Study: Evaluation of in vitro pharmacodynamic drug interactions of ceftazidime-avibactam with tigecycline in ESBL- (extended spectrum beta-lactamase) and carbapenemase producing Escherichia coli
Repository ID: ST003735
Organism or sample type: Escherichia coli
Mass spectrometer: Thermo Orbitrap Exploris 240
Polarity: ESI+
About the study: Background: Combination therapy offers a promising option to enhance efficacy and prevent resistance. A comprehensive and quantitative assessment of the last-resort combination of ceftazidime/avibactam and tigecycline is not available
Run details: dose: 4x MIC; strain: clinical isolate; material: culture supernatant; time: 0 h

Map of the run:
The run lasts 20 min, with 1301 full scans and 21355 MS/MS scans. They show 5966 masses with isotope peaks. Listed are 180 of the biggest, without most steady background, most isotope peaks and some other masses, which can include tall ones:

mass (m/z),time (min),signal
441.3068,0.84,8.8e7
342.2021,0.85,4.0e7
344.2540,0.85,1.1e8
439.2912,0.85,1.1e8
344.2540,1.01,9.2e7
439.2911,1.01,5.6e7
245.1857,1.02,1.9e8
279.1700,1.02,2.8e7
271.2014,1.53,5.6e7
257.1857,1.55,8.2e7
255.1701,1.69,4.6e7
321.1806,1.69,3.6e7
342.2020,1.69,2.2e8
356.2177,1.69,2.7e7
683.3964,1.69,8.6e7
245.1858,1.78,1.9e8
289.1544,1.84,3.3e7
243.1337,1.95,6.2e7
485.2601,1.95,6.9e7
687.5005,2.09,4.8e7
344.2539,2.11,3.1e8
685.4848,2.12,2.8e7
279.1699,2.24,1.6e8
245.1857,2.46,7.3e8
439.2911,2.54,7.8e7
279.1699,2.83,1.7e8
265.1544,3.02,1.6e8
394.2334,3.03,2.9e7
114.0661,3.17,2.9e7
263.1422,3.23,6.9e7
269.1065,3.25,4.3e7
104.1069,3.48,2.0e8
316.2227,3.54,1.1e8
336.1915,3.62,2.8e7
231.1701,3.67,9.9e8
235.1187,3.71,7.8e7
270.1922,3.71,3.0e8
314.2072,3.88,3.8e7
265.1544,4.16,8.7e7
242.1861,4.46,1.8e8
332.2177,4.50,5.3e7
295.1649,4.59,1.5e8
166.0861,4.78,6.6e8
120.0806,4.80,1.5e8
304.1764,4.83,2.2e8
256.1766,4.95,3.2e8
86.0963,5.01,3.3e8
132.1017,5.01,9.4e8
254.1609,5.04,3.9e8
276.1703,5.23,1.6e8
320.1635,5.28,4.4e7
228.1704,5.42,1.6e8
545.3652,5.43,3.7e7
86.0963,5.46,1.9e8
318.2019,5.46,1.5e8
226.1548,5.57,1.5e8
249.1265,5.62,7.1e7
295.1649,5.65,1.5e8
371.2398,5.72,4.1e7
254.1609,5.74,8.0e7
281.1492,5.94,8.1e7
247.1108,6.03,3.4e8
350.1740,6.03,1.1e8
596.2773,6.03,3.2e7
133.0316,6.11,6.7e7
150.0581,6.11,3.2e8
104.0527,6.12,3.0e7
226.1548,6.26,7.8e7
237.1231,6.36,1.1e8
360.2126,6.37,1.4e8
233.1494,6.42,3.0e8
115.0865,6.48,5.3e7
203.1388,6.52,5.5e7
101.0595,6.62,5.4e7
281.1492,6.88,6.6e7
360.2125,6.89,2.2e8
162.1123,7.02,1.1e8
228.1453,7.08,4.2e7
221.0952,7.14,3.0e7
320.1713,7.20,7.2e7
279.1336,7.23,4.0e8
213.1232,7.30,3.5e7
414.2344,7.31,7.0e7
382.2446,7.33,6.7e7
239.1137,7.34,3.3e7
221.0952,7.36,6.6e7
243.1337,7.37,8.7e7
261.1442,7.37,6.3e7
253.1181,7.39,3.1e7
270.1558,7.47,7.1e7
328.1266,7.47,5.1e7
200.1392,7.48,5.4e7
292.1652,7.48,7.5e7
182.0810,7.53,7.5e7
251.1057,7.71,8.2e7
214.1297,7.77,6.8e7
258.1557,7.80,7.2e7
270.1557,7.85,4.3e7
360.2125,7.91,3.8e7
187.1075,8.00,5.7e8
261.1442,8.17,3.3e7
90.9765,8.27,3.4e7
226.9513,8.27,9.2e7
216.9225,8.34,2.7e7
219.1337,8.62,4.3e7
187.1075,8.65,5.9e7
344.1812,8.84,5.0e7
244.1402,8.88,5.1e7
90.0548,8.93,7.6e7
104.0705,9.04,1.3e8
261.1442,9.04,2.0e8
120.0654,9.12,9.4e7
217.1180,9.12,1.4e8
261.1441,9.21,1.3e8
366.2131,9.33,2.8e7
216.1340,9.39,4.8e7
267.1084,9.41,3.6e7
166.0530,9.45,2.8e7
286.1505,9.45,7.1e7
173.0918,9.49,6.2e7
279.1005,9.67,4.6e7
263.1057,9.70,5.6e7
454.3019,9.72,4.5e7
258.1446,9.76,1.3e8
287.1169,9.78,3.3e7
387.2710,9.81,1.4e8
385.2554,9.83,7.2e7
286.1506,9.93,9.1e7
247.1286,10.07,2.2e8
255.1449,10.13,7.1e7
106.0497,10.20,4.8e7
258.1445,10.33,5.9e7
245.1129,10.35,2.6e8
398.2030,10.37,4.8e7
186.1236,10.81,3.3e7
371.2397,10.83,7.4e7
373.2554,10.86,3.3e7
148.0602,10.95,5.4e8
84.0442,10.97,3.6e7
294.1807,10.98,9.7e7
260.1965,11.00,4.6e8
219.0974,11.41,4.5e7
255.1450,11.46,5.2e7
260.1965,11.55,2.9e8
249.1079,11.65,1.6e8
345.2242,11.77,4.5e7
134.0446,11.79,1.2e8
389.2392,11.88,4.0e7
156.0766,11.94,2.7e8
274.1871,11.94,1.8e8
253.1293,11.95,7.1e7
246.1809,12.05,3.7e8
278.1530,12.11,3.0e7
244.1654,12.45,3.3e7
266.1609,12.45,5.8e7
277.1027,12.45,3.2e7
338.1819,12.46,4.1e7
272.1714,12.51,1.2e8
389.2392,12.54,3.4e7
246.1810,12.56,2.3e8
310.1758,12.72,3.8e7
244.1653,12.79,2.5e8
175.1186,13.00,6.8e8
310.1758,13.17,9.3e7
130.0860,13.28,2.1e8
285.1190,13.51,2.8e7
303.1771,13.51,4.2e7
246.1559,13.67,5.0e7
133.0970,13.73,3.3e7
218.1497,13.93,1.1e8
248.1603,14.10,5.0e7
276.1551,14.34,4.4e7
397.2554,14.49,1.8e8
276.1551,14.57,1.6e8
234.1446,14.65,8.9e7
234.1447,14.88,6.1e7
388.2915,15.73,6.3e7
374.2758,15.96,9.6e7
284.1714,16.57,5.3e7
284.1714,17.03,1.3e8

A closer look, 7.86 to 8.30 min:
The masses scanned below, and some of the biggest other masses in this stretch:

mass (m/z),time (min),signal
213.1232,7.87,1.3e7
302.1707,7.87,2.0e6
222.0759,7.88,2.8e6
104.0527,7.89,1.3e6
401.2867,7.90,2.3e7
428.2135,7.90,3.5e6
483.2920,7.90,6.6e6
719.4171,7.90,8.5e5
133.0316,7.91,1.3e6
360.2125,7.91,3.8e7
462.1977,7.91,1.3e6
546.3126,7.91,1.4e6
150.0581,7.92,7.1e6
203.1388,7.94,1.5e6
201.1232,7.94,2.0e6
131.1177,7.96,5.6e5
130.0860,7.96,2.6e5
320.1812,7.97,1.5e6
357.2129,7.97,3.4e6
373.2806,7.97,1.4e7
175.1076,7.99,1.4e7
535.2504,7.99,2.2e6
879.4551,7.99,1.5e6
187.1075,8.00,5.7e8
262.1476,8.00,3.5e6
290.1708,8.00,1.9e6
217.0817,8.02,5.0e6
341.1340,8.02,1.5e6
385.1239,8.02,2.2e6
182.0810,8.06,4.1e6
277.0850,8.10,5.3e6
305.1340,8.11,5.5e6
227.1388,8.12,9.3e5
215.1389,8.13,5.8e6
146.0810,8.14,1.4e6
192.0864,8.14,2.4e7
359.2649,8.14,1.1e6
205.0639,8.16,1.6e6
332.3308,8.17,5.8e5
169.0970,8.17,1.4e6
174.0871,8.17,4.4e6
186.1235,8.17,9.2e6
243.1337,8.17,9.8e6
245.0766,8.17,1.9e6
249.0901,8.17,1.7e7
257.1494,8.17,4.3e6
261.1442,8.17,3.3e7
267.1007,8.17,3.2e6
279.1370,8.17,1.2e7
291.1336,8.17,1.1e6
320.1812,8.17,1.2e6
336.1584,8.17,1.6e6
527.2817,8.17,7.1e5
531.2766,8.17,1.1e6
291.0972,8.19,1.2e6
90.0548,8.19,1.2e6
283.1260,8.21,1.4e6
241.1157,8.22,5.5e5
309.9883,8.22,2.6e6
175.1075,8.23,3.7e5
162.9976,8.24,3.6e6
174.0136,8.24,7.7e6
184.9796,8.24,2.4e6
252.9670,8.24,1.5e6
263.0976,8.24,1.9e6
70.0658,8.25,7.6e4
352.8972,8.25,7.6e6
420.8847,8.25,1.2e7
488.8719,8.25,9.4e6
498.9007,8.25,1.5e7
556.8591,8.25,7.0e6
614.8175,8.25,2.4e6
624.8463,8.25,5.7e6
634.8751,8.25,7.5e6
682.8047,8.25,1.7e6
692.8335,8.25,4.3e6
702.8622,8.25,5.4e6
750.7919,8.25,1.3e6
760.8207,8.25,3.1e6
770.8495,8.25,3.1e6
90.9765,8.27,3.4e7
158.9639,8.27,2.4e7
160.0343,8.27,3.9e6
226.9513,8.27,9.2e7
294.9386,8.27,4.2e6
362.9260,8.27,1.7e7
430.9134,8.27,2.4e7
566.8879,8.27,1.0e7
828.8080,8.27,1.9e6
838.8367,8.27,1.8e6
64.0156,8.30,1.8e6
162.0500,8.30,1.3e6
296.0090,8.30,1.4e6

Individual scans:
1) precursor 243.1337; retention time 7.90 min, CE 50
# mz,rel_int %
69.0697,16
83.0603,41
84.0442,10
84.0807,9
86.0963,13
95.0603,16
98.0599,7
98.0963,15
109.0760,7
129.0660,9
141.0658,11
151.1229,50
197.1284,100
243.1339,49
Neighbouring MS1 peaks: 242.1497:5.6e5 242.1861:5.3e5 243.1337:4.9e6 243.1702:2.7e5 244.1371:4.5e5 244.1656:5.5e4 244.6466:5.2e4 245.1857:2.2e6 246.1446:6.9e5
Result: Likely formula C11H18N2O4 ([M+H]+, ion C11H19N2O4+). Confidence 0.98. Class: Carboxylic acids and derivatives.
Assigned peaks:
69.0697 = C5H9+
83.0603 = C4H7N2+
84.0442 = C4H6NO+
84.0807 = C5H10N+
86.0963 = C5H12N+
95.0603 = C5H7N2+
98.0599 = C5H8NO+
98.0963 = C6H12N+
109.0760 = C6H9N2+
129.0660 = C5H9N2O2+
141.0658 = C6H9N2O2+
151.1229 = C9H15N2+ (loss of C2H4O4)
197.1284 = C10H17N2O2+ (loss of CH2O2)
243.1339 = C11H19N2O4+ (precursor)

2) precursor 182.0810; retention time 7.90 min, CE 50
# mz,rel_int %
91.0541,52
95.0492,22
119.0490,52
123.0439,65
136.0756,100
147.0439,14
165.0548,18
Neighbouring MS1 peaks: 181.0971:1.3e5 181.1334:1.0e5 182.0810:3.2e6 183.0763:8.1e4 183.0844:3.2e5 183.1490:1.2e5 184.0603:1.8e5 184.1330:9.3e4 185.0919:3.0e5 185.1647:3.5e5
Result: Neutral formula C9H11NO3 ([M+H]+); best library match Tyrosine, SMILES NC(Cc1ccc(O)cc1)C(=O)O. Compound class: Organic acids and derivatives / Carboxylic acids and derivatives.
Assigned peaks:
91.0541 = C7H7+ (loss of C2H5NO3)
95.0492 = C6H7O+ (loss of C3H5NO2)
119.0490 = C8H7O+ (loss of CH5NO2)
123.0439 = C7H7O2+ (loss of C2H5NO)
136.0756 = C8H10NO+ (loss of CH2O2)
147.0439 = C9H7O2+ (loss of H2O + NH3)
165.0548 = C9H9O3+ (loss of NH3)

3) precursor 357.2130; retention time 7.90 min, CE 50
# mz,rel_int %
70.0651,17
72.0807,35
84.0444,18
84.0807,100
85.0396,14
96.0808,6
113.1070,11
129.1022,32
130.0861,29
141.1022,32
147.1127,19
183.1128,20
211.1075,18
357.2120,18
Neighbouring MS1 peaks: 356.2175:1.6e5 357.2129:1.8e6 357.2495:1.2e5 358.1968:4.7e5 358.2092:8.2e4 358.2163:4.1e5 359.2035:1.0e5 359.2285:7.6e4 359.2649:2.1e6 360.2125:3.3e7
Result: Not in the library, but it fragments like PyroGlu-Pro-Lys (NCCCCC(NC(=O)C1CCCN1C(=O)C1CCC(=O)N1)C(=O)O) offset by +2.0157 = +H2. Ion C16H29N4O5+, neutral C16H28N4O5. The link is tentative.
Assigned peaks:
70.0651 = C4H8N+
72.0807 = C4H10N+
84.0444 = C4H6NO+
84.0807 = C5H10N+
129.1022 = C6H13N2O+
130.0861 = C6H12NO2+
147.1127 = C6H15N2O2+
183.1128 = C9H15N2O2+
211.1075 = C10H15N2O3+
357.2120 = C16H29N4O5+ (precursor)

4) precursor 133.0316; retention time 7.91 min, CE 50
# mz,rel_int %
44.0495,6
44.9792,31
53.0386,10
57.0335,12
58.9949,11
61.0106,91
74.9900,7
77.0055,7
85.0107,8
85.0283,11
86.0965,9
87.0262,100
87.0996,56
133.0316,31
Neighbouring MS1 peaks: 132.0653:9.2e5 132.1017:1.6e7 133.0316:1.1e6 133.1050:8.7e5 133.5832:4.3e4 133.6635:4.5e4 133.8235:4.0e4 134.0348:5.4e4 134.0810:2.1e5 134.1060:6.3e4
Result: Composition C5H9O2S+; not identified further. Possibly formed in the source. Confidence 1.00.
Assigned peaks:
44.9792 = CHS+ (loss of C4H8O2)
53.0386 = C4H5+ (loss of CH4O2S)
57.0335 = C3H5O+ (loss of C2H4OS)
58.9949 = C2H3S+ (loss of C3H6O2)
61.0106 = C2H5S+ (loss of C3H4O2)
74.9900 = C2H3OS+ (loss of C3H6O)
77.0055 = C2H5OS+ (loss of C3H4O)
85.0107 = C4H5S+ (loss of CH4O2)
85.0283 = C4H5O2+ (loss of CH4S)
87.0262 = C4H7S+ (loss of CH2O2)
133.0316 = C5H9O2S+ (precursor)

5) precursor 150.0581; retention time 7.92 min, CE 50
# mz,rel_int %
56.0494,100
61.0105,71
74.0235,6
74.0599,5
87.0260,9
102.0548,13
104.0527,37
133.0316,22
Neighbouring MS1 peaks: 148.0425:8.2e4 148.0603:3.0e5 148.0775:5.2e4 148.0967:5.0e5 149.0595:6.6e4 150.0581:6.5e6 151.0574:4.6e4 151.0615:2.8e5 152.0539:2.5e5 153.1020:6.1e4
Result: C5H11NO2S, seen as [M+H]+. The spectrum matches Methionine, CSCCC(N)C(=O)O (MSI level 2). Compound class: Organic acids and derivatives / Carboxylic acids and derivatives.
Assigned peaks:
56.0494 = C3H6N+ (loss of C2H6O2S)
61.0105 = C2H5S+ (loss of C3H7NO2)
74.0235 = C2H4NO2+ (loss of C3H8S)
74.0599 = C3H8NO+ (loss of C2H4OS)
87.0260 = C4H7S+ (loss of CH5NO2)
102.0548 = C4H8NO2+ (loss of CH4S)
104.0527 = C4H10NS+ (loss of CH2O2)
133.0316 = C5H9O2S+ (loss of NH3)

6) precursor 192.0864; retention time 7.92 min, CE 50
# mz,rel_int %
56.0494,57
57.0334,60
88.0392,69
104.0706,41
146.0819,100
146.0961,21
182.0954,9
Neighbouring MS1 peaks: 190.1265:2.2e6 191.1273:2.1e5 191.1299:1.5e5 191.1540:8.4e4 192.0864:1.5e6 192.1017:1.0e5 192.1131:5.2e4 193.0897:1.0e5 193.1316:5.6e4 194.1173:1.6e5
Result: Likely formula C7H13NO5 ([M+H]+, ion C7H14NO5+). Confidence 0.97. Class: Carboxylic acids and derivatives.
Assigned peaks:
56.0494 = C3H6N+
57.0334 = C3H5O+
88.0392 = C3H6NO2+
104.0706 = C4H10NO2+ (loss of C3H4O3)
146.0819 = C6H12NO3+ (loss of CH2O2)
Chance of each structure for C7H13NO5 [M+H]+:
CC1(C(=O)O)NC(CO)(CO)CO1, p=0.34
none of these, p=0.66

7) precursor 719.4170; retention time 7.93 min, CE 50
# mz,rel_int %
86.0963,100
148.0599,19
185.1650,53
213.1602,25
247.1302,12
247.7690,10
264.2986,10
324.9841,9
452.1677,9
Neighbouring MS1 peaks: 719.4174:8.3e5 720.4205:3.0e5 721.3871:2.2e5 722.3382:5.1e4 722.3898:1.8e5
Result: Composition C32H59N6O12+; not identified further. Confidence 0.97.
Assigned peaks:
86.0963 = C5H12N+
148.0599 = C5H10NO4+
185.1650 = C10H21N2O+
213.1602 = C11H21N2O2+
247.1302 = C11H15N6O+
Chance of each structure for C16H29N3O6 [2M+H]+:
Leu-Val-Glu, CC(C)CC(N)C(=O)NC(C(=O)NC(CCC(=O)O)C(=O)O)C(C)C, p=0.13
Ile-Val-Glu, CCC(C)C(N)C(=O)NC(C(=O)NC(CCC(=O)O)C(=O)O)C(C)C, p=0.05
none of these, p=0.82

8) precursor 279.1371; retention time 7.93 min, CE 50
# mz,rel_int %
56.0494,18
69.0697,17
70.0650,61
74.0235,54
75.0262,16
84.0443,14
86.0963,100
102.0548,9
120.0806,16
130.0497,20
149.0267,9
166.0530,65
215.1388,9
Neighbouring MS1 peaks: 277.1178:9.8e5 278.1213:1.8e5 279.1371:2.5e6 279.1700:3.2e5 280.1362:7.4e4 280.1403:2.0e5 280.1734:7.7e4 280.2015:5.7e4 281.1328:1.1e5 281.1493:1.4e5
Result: Likely formula C11H22N2O4S ([M+H]+, ion C11H23N2O4S+). Confidence 1.00. Class: Carboxylic acids and derivatives.
Assigned peaks:
56.0494 = C3H6N+
69.0697 = C5H9+
70.0650 = C4H8N+
74.0235 = C2H4NO2+
84.0443 = C4H6NO+
86.0963 = C5H12N+
102.0548 = C4H8NO2+
120.0806 = C8H10N+
130.0497 = C5H8NO3+
149.0267 = C5H9O3S+
166.0530 = C5H12NO3S+
215.1388 = C10H19N2O3+ (loss of CH4OS)
Chance of each structure for C11H22N2O4S [M+H]+:
Ile-Met(O), CCC(C)C(N)C(=O)NC(CC[S+](C)[O-])C(=O)O, p=0.32
CC(C)CC(N)C(=O)NC(CCS(C)=O)C(=O)O, p=0.09
none of these, p=0.59

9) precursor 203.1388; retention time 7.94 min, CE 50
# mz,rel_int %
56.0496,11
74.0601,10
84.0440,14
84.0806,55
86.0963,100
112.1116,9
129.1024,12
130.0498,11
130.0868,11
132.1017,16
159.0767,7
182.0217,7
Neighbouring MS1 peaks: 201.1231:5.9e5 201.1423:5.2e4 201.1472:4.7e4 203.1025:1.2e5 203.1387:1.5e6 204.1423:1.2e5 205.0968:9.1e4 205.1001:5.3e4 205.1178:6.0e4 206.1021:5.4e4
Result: Likely formula C9H18N2O3 ([M+H]+, ion C9H19N2O3+). Confidence 0.95. Class: Carboxylic acids and derivatives.
Assigned peaks:
56.0496 = C3H6N+
74.0601 = C3H8NO+
84.0440 = C4H6NO+
84.0806 = C5H10N+
86.0963 = C5H12N+
112.1116 = C7H14N+ (loss of C2H5NO3)
129.1024 = C6H13N2O+ (loss of C3H6O2)
130.0498 = C5H8NO3+ (loss of C4H11N)
130.0868 = C6H12NO2+ (loss of C3H7NO)
132.1017 = C6H14NO2+ (loss of C3H5NO)
159.0767 = C6H11N2O3+ (loss of C3H8)
Chance of each structure for C9H18N2O3 [M+H]+:
Ala-Ile, CCC(C)C(NC(=O)C(C)N)C(=O)O, p=0.13
Ala-Leu, CC(C)CC(NC(=O)C(C)N)C(=O)O, p=0.04
none of these, p=0.83

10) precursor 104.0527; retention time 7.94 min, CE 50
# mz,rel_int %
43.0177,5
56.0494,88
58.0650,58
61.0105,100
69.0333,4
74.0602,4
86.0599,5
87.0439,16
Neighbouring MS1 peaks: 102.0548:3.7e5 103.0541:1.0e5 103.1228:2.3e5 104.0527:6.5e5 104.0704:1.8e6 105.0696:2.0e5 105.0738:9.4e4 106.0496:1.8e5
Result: Composition C4H10NS+; not identified further. Possibly formed in the source. Confidence 1.00.
Assigned peaks:
56.0494 = C3H6N+ (loss of CH4S)
58.0650 = C3H8N+ (loss of CH2S)
61.0105 = C2H5S+ (loss of C2H5N)

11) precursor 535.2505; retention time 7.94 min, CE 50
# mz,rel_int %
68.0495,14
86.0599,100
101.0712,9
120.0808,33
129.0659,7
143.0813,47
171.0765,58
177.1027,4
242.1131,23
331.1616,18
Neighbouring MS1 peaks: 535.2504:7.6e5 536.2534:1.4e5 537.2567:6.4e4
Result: Likely formula C24H34N6O8 ([M+H]+, ion C24H35N6O8+). Confidence 0.99. Class: Carboxylic acids and derivatives.
Assigned peaks:
68.0495 = C4H6N+
86.0599 = C4H8NO+
101.0712 = C4H9N2O+
120.0808 = C8H10N+
129.0659 = C5H9N2O2+
143.0813 = C6H11N2O2+
171.0765 = C7H11N2O3+
177.1027 = C10H13N2O+
242.1131 = C10H16N3O4+
331.1616 = C13H23N4O6+
Chance of each structure for C24H34N6O8 [M+H]+:
CC(NC(=O)C(C)NC(=O)CNC(=O)C1CC(O)CN1C(=O)C(Cc1ccccc1)NC(=O)CN)C(=O)O (in silico), p=0.14
none of these, p=0.86

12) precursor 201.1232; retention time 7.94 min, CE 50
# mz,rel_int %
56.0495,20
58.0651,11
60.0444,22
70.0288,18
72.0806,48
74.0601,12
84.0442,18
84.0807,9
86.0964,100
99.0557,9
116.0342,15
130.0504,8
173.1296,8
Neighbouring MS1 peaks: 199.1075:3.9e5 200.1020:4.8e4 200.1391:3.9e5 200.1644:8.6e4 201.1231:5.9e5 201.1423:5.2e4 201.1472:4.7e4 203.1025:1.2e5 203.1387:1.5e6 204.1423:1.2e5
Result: Composition C9H17N2O3+; not identified further. Confidence 1.00.
Assigned peaks:
56.0495 = C3H6N+
58.0651 = C3H8N+
60.0444 = C2H6NO+
70.0288 = C3H4NO+
72.0806 = C4H10N+
74.0601 = C3H8NO+
84.0442 = C4H6NO+
84.0807 = C5H10N+
86.0964 = C5H12N+
99.0557 = C4H7N2O+
116.0342 = C4H6NO3+ (loss of C5H11N)
130.0504 = C5H8NO3+ (loss of C4H9N)

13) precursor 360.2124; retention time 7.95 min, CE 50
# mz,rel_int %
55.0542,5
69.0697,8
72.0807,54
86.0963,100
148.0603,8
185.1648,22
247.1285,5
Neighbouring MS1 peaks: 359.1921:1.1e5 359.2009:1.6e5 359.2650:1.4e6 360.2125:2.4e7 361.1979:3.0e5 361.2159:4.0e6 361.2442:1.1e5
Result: [M+H]+ of C16H29N3O6; a weak lead is Ile-Val-Glu, CCC(C)C(N)C(=O)NC(C(=O)NC(CCC(=O)O)C(=O)O)C(C)C or something close to it. Confidence 0.52. Class: Polypeptides.
Assigned peaks:
55.0542 = C4H7+
69.0697 = C5H9+
72.0807 = C4H10N+
86.0963 = C5H12N+
148.0603 = C5H10NO4+
185.1648 = C10H21N2O+
247.1285 = C10H19N2O5+
Chance of each structure for C16H29N3O6 [M+H]+:
Ile-Val-Glu, CCC(C)C(N)C(=O)NC(C(=O)NC(CCC(=O)O)C(=O)O)C(C)C, p=0.30
Leu-Val-Glu, CC(C)CC(N)C(=O)NC(C(=O)NC(CCC(=O)O)C(=O)O)C(C)C, p=0.06
Val-Ile-Glu, CCC(C)C(NC(=O)C(N)C(C)C)C(=O)NC(CCC(=O)O)C(=O)O, p=0.04
none of these, p=0.60

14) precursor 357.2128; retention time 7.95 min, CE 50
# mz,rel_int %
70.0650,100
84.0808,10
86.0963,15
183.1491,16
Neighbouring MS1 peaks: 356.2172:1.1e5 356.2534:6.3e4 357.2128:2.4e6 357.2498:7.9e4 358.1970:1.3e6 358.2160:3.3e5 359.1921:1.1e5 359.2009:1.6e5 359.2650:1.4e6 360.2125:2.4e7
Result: Likely formula C16H28N4O5 ([M+H]+, ion C16H29N4O5+). Confidence 0.99.
Assigned peaks:
70.0650 = C4H8N+
84.0808 = C5H10N+
86.0963 = C5H12N+
183.1491 = C10H19N2O+

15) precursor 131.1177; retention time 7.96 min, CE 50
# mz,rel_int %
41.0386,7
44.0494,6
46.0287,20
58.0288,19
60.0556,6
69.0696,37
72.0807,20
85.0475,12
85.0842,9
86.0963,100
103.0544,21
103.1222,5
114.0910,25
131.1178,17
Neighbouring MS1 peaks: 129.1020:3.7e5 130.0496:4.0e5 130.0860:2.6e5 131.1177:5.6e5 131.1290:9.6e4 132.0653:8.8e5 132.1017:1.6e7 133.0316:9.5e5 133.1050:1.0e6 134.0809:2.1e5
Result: Likely formula C6H14N2O ([M+H]+, ion C6H15N2O+). Confidence 0.97. Class: Carboxylic acids and derivatives.
Assigned peaks:
41.0386 = C3H5+ (loss of C3H10N2O)
44.0494 = C2H6N+ (loss of C4H9NO)
46.0287 = CH4NO+ (loss of C5H11N)
58.0288 = C2H4NO+ (loss of C4H11N)
69.0696 = C5H9+ (loss of CH6N2O)
72.0807 = C4H10N+ (loss of C2H5NO)
86.0963 = C5H12N+ (loss of CH3NO)
103.1222 = C5H15N2+ (loss of CO)
114.0910 = C6H12NO+ (loss of NH3)
131.1178 = C6H15N2O+ (precursor)
Chance of each structure for C6H14N2O [M+H]+:
N-(5-aminopentyl)formamide, NCCCCCNC=O, p=0.45
none of these, p=0.55

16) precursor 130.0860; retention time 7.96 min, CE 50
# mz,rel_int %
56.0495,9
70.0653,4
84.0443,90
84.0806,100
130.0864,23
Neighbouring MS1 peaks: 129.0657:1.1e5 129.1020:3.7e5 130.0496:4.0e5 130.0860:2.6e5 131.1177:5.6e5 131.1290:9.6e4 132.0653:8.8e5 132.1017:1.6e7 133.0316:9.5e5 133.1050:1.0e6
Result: Composition C6H12NO2+; not identified further. Confidence 1.00. Class: Carboxylic acids and derivatives. Possibly formed in the source.
Assigned peaks:
56.0495 = C3H6N+ (loss of C3H6O2)
70.0653 = C4H8N+ (loss of C2H4O2)
84.0443 = C4H6NO+ (loss of C2H6O)
84.0806 = C5H10N+ (loss of CH2O2)
130.0864 = C6H12NO2+ (precursor)

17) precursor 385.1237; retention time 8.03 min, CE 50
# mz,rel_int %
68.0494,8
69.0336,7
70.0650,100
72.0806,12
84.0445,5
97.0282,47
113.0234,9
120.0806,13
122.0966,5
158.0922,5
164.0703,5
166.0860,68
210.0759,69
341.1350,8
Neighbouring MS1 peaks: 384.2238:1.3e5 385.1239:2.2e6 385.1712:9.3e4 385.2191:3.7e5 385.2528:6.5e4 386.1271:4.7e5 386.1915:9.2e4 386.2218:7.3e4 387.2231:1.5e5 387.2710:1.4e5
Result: Level 4: C16H20N2O9 | [M+H]+.
Assigned peaks:
68.0494 = C4H6N+
69.0336 = C4H5O+
70.0650 = C4H8N+
72.0806 = C4H10N+
84.0445 = C4H6NO+
97.0282 = C5H5O2+
113.0234 = C5H5O3+
120.0806 = C8H10N+
122.0966 = C8H12N+
164.0703 = C9H10NO2+
166.0860 = C9H12NO2+
210.0759 = C10H12NO4+
341.1350 = C15H21N2O7+ (loss of CO2)

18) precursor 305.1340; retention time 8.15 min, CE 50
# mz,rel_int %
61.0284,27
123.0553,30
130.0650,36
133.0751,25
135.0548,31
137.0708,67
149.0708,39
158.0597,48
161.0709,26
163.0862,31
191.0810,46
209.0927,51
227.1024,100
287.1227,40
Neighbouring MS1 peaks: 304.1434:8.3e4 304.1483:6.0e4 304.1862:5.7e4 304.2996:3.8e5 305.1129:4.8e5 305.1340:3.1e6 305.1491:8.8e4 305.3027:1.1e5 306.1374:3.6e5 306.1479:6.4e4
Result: [M+H]+ of C12H20N2O7; probably Deoxyfructosazine, OCC(O)C(O)Cc1cnc(C(O)C(O)C(O)CO)cn1 or a near isomer. Confidence 0.78. Class: Diazines.
Assigned peaks:
61.0284 = C2H5O2+
123.0553 = C6H7N2O+
130.0650 = C9H8N+
133.0751 = C8H9N2+
135.0548 = C7H7N2O+
137.0708 = C7H9N2O+
149.0708 = C8H9N2O+
158.0597 = C10H8NO+
161.0709 = C9H9N2O+
163.0862 = C9H11N2O+
191.0810 = C10H11N2O2+
209.0927 = C10H13N2O3+
227.1024 = C10H15N2O4+ (loss of C2H6O3)
287.1227 = C12H19N2O6+ (loss of H2O)
Chance of each structure for C12H20N2O7 [M+H]+:
Deoxyfructosazine, OCC(O)C(O)Cc1cnc(C(O)C(O)C(O)CO)cn1, p=0.30
OCC(O)C(O)Cc1cncc(C(O)C(O)C(O)CO)n1, p=0.11
none of these, p=0.59

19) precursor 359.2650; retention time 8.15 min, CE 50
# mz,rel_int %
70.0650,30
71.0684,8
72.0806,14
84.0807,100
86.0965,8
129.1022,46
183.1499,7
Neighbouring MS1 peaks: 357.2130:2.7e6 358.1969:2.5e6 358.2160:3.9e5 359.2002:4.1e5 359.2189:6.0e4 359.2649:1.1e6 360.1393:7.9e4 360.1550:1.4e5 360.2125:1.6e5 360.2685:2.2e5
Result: Likely formula C17H34N4O4 ([M+H]+, ion C17H35N4O4+). Confidence 0.99.
Assigned peaks:
70.0650 = C4H8N+
72.0806 = C4H10N+
84.0807 = C5H10N+
86.0965 = C5H12N+
129.1022 = C6H13N2O+
183.1499 = C10H19N2O+

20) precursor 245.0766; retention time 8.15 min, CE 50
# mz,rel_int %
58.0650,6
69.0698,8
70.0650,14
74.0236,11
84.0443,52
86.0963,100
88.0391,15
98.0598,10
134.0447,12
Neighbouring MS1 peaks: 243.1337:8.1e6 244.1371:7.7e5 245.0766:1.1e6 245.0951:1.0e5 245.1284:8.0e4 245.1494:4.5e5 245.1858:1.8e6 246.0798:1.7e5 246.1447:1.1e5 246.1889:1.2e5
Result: Likely formula C9H12N2O6 ([M+H]+, ion C9H13N2O6+). Confidence 0.77. The spectrum may be mixed.
Assigned peaks:
58.0650 = C3H8N+
69.0698 = C5H9+
70.0650 = C4H8N+
74.0236 = C2H4NO2+
84.0443 = C4H6NO+
88.0391 = C3H6NO2+
98.0598 = C5H8NO+
134.0447 = C4H8NO4+
Chance of each structure for C9H12N2O6 [M+H]+:
PyroGlu-Asp, O=C(O)CC(NC(=O)C1CCC(=O)N1)C(=O)O, p=0.34
none of these, p=0.66

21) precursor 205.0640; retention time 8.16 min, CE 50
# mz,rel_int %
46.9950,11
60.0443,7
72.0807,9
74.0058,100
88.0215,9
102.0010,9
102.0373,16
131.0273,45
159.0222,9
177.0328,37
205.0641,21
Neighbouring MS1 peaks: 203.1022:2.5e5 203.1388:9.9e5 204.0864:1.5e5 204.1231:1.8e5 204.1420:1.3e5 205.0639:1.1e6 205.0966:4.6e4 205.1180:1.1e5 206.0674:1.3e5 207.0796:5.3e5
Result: Composition C7H13N2O3S+; not identified further. Confidence 0.97. Class: Carboxylic acids and derivatives.
Assigned peaks:
46.9950 = CH3S+
60.0443 = C2H6NO+
72.0807 = C4H10N+
74.0058 = C2H4NS+
88.0215 = C3H6NS+
102.0010 = C3H4NOS+
102.0373 = C4H8NS+
131.0273 = C4H7N2OS+ (loss of C3H6O2)
159.0222 = C5H7N2O2S+ (loss of C2H6O)
177.0328 = C5H9N2O3S+ (loss of C2H4)
205.0641 = C7H13N2O3S+ (precursor)

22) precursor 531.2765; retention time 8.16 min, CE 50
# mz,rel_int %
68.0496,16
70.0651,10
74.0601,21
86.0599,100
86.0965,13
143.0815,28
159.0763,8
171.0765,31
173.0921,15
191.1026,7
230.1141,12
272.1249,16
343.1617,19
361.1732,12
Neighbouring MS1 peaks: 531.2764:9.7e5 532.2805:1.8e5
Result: Likely formula C22H38N6O9 ([M+H]+, ion C22H39N6O9+). Confidence 0.87. Class: Carboxylic acids and derivatives.
Assigned peaks:
68.0496 = C4H6N+
70.0651 = C4H8N+
74.0601 = C3H8NO+
86.0599 = C4H8NO+
86.0965 = C5H12N+
143.0815 = C6H11N2O2+
159.0763 = C6H11N2O3+
171.0765 = C7H11N2O3+
173.0921 = C7H13N2O3+
191.1026 = C7H15N2O4+
230.1141 = C9H16N3O4+
272.1249 = C13H20O6+•
343.1617 = C14H23N4O6+
361.1732 = C16H27NO8+•

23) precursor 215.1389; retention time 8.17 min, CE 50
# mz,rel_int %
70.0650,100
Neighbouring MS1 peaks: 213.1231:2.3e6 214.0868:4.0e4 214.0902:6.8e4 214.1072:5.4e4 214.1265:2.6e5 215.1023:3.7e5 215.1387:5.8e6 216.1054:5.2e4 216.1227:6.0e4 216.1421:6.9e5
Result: [M+H]+ of C10H18N2O3; probably H-Pro-Val-OH, CC(C)C(NC(=O)C1CCCN1)C(=O)O or a near isomer. Confidence 0.78. Class: Carboxylic acids and derivatives.
Assigned peaks:
70.0650 = C4H8N+

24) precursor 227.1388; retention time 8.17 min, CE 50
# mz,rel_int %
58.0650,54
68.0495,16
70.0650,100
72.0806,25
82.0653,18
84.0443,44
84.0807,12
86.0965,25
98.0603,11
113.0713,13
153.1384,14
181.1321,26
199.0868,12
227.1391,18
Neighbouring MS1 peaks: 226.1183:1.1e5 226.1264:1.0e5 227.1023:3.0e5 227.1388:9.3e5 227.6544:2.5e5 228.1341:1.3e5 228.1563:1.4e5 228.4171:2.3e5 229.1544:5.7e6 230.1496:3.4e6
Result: Likely formula C11H18N2O3 ([M+H]+, ion C11H19N2O3+). Confidence 0.92. Class: Carboxylic acids and derivatives.
Assigned peaks:
58.0650 = C3H8N+
68.0495 = C4H6N+
70.0650 = C4H8N+
72.0806 = C4H10N+
82.0653 = C5H8N+
84.0443 = C4H6NO+
84.0807 = C5H10N+
86.0965 = C5H12N+
98.0603 = C5H8NO+
113.0713 = C5H9N2O+
153.1384 = C9H17N2+ (loss of C2H2O3)
227.1391 = C11H19N2O3+ (precursor)
Chance of each structure for C11H18N2O3 [M+H]+:
cyclo(L-Leu-L-4-Hyp), CC(C)CC1NC(=O)C2CC(O)CN2C1=O, p=0.12
CC(C)CC1NC(=O)C2C(O)CCN2C1=O, p=0.10
CCC(C)C1NC(=O)C2C(O)CCN2C1=O, p=0.07
CCC(C)C1NC(=O)C2CCC(O)N2C1=O, p=0.04
Staphyloamide A, CCC(C)C1NC(=O)C2(O)CCCN2C1=O, p=0.04
none of these, p=0.63

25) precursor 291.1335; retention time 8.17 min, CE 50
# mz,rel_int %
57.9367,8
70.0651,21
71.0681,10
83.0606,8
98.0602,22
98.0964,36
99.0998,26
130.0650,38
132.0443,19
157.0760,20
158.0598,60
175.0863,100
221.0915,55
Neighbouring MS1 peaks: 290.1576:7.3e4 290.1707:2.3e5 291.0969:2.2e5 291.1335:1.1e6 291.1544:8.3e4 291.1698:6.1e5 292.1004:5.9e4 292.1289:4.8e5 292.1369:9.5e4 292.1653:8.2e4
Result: Likely formula C15H18N2O4 ([M+H]+, ion C15H19N2O4+). Confidence 0.93. Class: Carboxylic acids and derivatives.
Assigned peaks:
70.0651 = C4H8N+
83.0606 = C4H7N2+
98.0602 = C5H8NO+
98.0964 = C6H12N+
130.0650 = C9H8N+
132.0443 = C8H6NO+
157.0760 = C10H9N2+
158.0598 = C10H8NO+
175.0863 = C10H11N2O+
221.0915 = C11H13N2O3+ (loss of C4H6O)
Chance of each structure for C15H18N2O4 [M+H]+:
2-(butanoylamino)-3-(5-hydroxy-1H-indol-3-yl)propanoic acid, CCCC(=O)NC(Cc1c[nH]c2ccc(O)cc12)C(=O)O, p=0.20
CCCC(=O)NC(CC1C(=O)Nc2ccccc21)C(=O)O (in silico), p=0.03
none of these, p=0.77

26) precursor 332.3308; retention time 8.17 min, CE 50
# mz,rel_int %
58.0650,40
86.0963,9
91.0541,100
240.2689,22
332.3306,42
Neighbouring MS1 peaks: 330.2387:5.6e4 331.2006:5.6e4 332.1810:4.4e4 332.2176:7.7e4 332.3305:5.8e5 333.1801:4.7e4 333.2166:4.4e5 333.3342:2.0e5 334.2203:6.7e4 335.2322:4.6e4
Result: Composition C23H42N+; not identified further. Confidence 1.00. Class: Benzene and substituted derivatives.
Assigned peaks:
58.0650 = C3H8N+
86.0963 = C5H12N+
91.0541 = C7H7+
240.2689 = C16H34N+ (loss of C7H8)
332.3306 = C23H42N+ (precursor)

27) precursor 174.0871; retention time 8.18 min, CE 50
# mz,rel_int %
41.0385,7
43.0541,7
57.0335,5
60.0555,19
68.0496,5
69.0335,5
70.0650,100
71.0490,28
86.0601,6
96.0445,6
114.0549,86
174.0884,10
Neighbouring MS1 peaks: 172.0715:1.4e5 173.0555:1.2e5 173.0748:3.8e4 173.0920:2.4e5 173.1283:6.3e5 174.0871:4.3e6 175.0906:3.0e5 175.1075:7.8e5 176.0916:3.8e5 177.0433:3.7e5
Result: Likely formula C6H11N3O3 ([M+H]+, ion C6H12N3O3+). Confidence 0.86. Class: Carboxylic acids and derivatives.
Assigned peaks:
41.0385 = C3H5+
43.0541 = C3H7+
57.0335 = C3H5O+
68.0496 = C4H6N+
69.0335 = C4H5O+
70.0650 = C4H8N+
71.0490 = C4H7O+
86.0601 = C4H8NO+ (loss of C2H4N2O2)
96.0445 = C5H6NO+ (loss of CH6N2O2)
114.0549 = C5H8NO2+ (loss of CH4N2O)
174.0884 = C6H12N3O3+ (precursor)
Chance of each structure for C6H11N3O3 [M+H]+:
2-oxoarginine, N=C(N)NCCCC(=O)C(=O)O, p=0.48
5-(hydrazinylmethylideneamino)-2-oxopentanoic acid, NN=CNCCCC(=O)C(=O)O, p=0.04
none of these, p=0.48

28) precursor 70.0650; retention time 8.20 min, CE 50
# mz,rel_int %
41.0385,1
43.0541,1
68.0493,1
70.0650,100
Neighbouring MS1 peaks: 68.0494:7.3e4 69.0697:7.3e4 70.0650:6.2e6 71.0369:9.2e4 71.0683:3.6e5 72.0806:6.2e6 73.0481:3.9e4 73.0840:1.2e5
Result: Composition C4H8N+; not identified further. Possibly formed in the source. Confidence 0.99.
Assigned peaks:
41.0385 = C3H5+ (loss of CH3N)
43.0541 = C3H7+ (loss of HCN)
70.0650 = C4H8N+ (precursor)

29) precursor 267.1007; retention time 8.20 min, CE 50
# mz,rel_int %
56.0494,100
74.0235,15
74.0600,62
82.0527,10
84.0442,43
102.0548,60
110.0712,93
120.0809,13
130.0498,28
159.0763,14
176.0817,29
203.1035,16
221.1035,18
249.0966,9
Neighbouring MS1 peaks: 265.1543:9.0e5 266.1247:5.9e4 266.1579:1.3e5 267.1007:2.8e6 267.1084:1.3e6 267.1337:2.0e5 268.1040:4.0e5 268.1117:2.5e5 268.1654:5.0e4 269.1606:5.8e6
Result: Likely formula C9H18N2O5S ([M+H]+, ion C9H19N2O5S+). Confidence 0.90. Class: Carboxylic acids and derivatives.
Assigned peaks:
56.0494 = C3H6N+
74.0235 = C2H4NO2+
74.0600 = C3H8NO+
84.0442 = C4H6NO+
102.0548 = C4H8NO2+
120.0809 = C8H10N+
130.0498 = C5H8NO3+
159.0763 = C6H11N2O3+
203.1035 = C8H15N2O4+ (loss of CH4OS)

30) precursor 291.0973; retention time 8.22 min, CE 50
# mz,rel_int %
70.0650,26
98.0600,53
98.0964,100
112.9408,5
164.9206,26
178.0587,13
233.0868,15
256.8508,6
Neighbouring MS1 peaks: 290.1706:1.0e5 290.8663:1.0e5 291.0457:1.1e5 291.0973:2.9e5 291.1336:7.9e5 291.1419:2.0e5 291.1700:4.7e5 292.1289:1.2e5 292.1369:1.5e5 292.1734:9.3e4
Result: Composition C14H15N2O5+; not identified further. A better scan would help confirm this. The spectrum may be mixed.

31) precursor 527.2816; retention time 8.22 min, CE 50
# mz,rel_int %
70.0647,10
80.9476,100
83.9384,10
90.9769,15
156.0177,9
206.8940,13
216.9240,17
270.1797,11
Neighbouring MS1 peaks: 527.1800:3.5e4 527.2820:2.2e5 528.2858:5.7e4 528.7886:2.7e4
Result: Tentative composition C23H39N6O8+. A better scan would help confirm this. Much of the strong signal is not assigned to this ion.

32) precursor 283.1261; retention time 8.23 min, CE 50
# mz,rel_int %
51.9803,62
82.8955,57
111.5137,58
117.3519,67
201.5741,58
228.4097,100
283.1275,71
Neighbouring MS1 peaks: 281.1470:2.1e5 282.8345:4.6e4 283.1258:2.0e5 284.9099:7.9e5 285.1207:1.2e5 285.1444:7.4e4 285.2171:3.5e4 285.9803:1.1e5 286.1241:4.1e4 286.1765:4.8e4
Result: Composition C11H20N2NaO5+; not identified further. A better scan would help confirm this. Much of the strong signal is not assigned to this ion.

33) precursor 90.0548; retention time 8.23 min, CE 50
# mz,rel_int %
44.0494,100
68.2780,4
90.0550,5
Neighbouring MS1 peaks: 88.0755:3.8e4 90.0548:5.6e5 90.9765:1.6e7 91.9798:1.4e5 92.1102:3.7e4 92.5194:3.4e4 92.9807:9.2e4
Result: Composition C3H8NO2+; not identified further. A better scan would help confirm this. Confidence 0.98.
Assigned peaks:
44.0494 = C2H6N+ (loss of CH2O2)
90.0550 = C3H8NO2+ (precursor)
Chance of each structure for C3H7NO2 [M+H]+:
Alanine, CC(N)C(=O)O, p=0.10
beta-Alanine, NCCC(=O)O, p=0.05
Sarcosine, CNCC(=O)O, p=0.04
none of these, p=0.81

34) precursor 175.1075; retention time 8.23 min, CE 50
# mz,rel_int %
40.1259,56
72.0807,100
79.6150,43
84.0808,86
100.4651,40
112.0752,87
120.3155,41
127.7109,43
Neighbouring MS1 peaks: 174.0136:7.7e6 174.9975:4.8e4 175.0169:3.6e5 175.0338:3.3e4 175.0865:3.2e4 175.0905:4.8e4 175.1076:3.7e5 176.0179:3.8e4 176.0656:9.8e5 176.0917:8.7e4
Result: Likely formula C7H14N2O3 ([M+H]+, ion C7H15N2O3+). Confidence 0.97. Class: Carboxylic acids and derivatives. The spectrum may be mixed.
Assigned peaks:
72.0807 = C4H10N+
84.0808 = C5H10N+ (loss of C2H5NO3)
112.0752 = C6H10NO+ (loss of CH5NO2)

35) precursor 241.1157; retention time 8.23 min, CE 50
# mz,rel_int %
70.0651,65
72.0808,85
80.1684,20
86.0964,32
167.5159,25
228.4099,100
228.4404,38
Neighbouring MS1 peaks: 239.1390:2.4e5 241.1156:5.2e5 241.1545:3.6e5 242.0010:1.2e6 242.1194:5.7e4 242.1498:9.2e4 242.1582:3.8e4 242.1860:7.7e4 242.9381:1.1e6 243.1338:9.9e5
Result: Composition C9H18N2NaO4+; not identified further. This ion alone may not settle the call. Much of the strong signal is not assigned to this ion.

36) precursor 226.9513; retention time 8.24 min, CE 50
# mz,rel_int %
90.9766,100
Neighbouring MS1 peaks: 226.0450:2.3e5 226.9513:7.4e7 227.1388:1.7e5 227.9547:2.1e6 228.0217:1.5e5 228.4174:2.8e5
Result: Likely salt cluster ion. Confidence 0.97.

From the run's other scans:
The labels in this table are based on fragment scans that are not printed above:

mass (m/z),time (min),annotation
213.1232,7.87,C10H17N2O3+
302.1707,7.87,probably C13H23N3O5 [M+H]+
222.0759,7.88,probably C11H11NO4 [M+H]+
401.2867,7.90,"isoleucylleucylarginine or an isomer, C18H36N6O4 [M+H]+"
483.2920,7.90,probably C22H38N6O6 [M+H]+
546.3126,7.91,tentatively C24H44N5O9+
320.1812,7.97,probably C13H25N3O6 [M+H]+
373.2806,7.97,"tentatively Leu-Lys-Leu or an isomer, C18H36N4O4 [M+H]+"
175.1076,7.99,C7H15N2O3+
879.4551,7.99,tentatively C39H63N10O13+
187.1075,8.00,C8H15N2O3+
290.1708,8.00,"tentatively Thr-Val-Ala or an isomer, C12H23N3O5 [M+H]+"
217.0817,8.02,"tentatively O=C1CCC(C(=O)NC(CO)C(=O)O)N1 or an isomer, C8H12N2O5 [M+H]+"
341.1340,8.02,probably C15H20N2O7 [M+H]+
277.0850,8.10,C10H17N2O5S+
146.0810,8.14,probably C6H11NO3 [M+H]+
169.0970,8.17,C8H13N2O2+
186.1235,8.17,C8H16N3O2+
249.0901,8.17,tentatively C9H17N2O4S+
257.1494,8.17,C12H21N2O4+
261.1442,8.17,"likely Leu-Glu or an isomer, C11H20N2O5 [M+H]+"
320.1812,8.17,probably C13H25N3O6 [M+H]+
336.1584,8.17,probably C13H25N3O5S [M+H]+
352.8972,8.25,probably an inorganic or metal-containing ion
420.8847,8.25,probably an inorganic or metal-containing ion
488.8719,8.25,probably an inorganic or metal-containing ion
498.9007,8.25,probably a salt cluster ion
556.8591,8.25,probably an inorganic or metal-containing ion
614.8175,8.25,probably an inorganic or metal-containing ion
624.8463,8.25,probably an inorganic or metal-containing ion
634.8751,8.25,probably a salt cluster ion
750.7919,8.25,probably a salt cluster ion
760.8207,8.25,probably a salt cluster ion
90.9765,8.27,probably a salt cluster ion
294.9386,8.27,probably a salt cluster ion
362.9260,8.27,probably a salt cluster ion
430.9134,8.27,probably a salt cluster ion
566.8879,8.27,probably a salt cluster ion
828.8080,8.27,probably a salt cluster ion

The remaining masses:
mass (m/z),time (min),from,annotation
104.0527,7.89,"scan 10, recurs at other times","C4H10NS+ (perhaps background, or a peak's tail)"
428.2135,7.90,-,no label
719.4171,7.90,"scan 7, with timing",probably [2M+H]+ of the molecule that gives 360.2125 (tentatively Ile-Val-Glu or an isomer)
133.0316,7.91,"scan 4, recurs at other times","C5H9O2S+ (perhaps background, or a peak's tail)"
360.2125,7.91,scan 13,"tentatively Ile-Val-Glu or an isomer, C16H29N3O6 [M+H]+"
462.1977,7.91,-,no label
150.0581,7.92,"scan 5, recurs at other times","putatively Methionine, C5H11NO2S [M+H]+ (perhaps background, or a peak's tail)"
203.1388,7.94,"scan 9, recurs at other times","probably C9H18N2O3 [M+H]+ (perhaps background, or a peak's tail)"
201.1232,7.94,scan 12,C9H17N2O3+
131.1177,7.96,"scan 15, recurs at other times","probably C6H14N2O [M+H]+ (perhaps background, or a peak's tail)"
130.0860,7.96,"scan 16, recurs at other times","C6H12NO2+ (perhaps background, or a peak's tail)"
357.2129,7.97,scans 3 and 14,probably C16H28N4O5 [M+H]+
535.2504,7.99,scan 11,probably C24H34N6O8 [M+H]+
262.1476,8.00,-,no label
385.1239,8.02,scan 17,probably C16H20N2O9 [M+H]+
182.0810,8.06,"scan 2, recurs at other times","putatively Tyrosine, C9H11NO3 [M+H]+ (perhaps background, or a peak's tail)"
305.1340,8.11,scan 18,"likely Deoxyfructosazine or an isomer, C12H20N2O7 [M+H]+"
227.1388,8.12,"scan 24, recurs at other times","probably C11H18N2O3 [M+H]+ (perhaps background, or a peak's tail)"
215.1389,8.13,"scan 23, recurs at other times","likely H-Pro-Val-OH or an isomer, C10H18N2O3 [M+H]+ (perhaps background, or a peak's tail)"
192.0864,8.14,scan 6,probably C7H13NO5 [M+H]+
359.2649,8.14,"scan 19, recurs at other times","probably C17H34N4O4 [M+H]+ (perhaps background, or a peak's tail)"
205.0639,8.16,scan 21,C7H13N2O3S+
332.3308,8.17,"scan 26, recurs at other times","C23H42N+ (perhaps background, or a peak's tail)"
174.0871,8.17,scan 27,probably C6H11N3O3 [M+H]+
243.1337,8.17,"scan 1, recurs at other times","probably C11H18N2O4 [M+H]+ (perhaps background, or a peak's tail)"
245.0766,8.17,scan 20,probably C9H12N2O6 [M+H]+ (the spectrum may be mixed)
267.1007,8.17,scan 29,probably C9H18N2O5S [M+H]+
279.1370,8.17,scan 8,probably C11H22N2O4S [M+H]+
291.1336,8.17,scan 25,probably C15H18N2O4 [M+H]+
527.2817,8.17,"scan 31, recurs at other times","tentatively C23H39N6O8+ (the spectrum may be mixed) (perhaps background, or a peak's tail)"
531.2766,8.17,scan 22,probably C22H38N6O9 [M+H]+
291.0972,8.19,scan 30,probably C14H15N2O5+ (the spectrum may be mixed)
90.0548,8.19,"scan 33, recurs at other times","probably C3H8NO2+ (perhaps background, or a peak's tail)"
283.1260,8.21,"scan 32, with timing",probably [M+Na]+ of the molecule that gives 261.1442 (likely Leu-Glu or an isomer)
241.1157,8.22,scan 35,probably C9H18N2NaO4+ (the spectrum may be mixed)
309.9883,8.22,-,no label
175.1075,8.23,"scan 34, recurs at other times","probably C7H14N2O3 [M+H]+ (the spectrum may be mixed) (perhaps background, or a peak's tail)"
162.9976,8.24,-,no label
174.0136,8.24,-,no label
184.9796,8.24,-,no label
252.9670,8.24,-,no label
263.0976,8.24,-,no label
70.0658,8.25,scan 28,C4H8N+
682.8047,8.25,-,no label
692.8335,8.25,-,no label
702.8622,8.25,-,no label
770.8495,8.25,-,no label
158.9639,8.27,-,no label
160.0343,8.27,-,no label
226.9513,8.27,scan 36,probably a salt cluster ion
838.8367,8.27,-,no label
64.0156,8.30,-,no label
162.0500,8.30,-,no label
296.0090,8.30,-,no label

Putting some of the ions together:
- At 7.91 min, 2 masses probably come from one molecule, tentatively Ile-Val-Glu or an isomer (C16H29N3O6): 360.2125 [M+H]+ and 719.4171 [2M+H]+.
- At 8.17 min, 2 masses probably come from one molecule, likely Leu-Glu or an isomer (C11H20N2O5): 261.1442 [M+H]+ and 283.1260 [M+Na]+.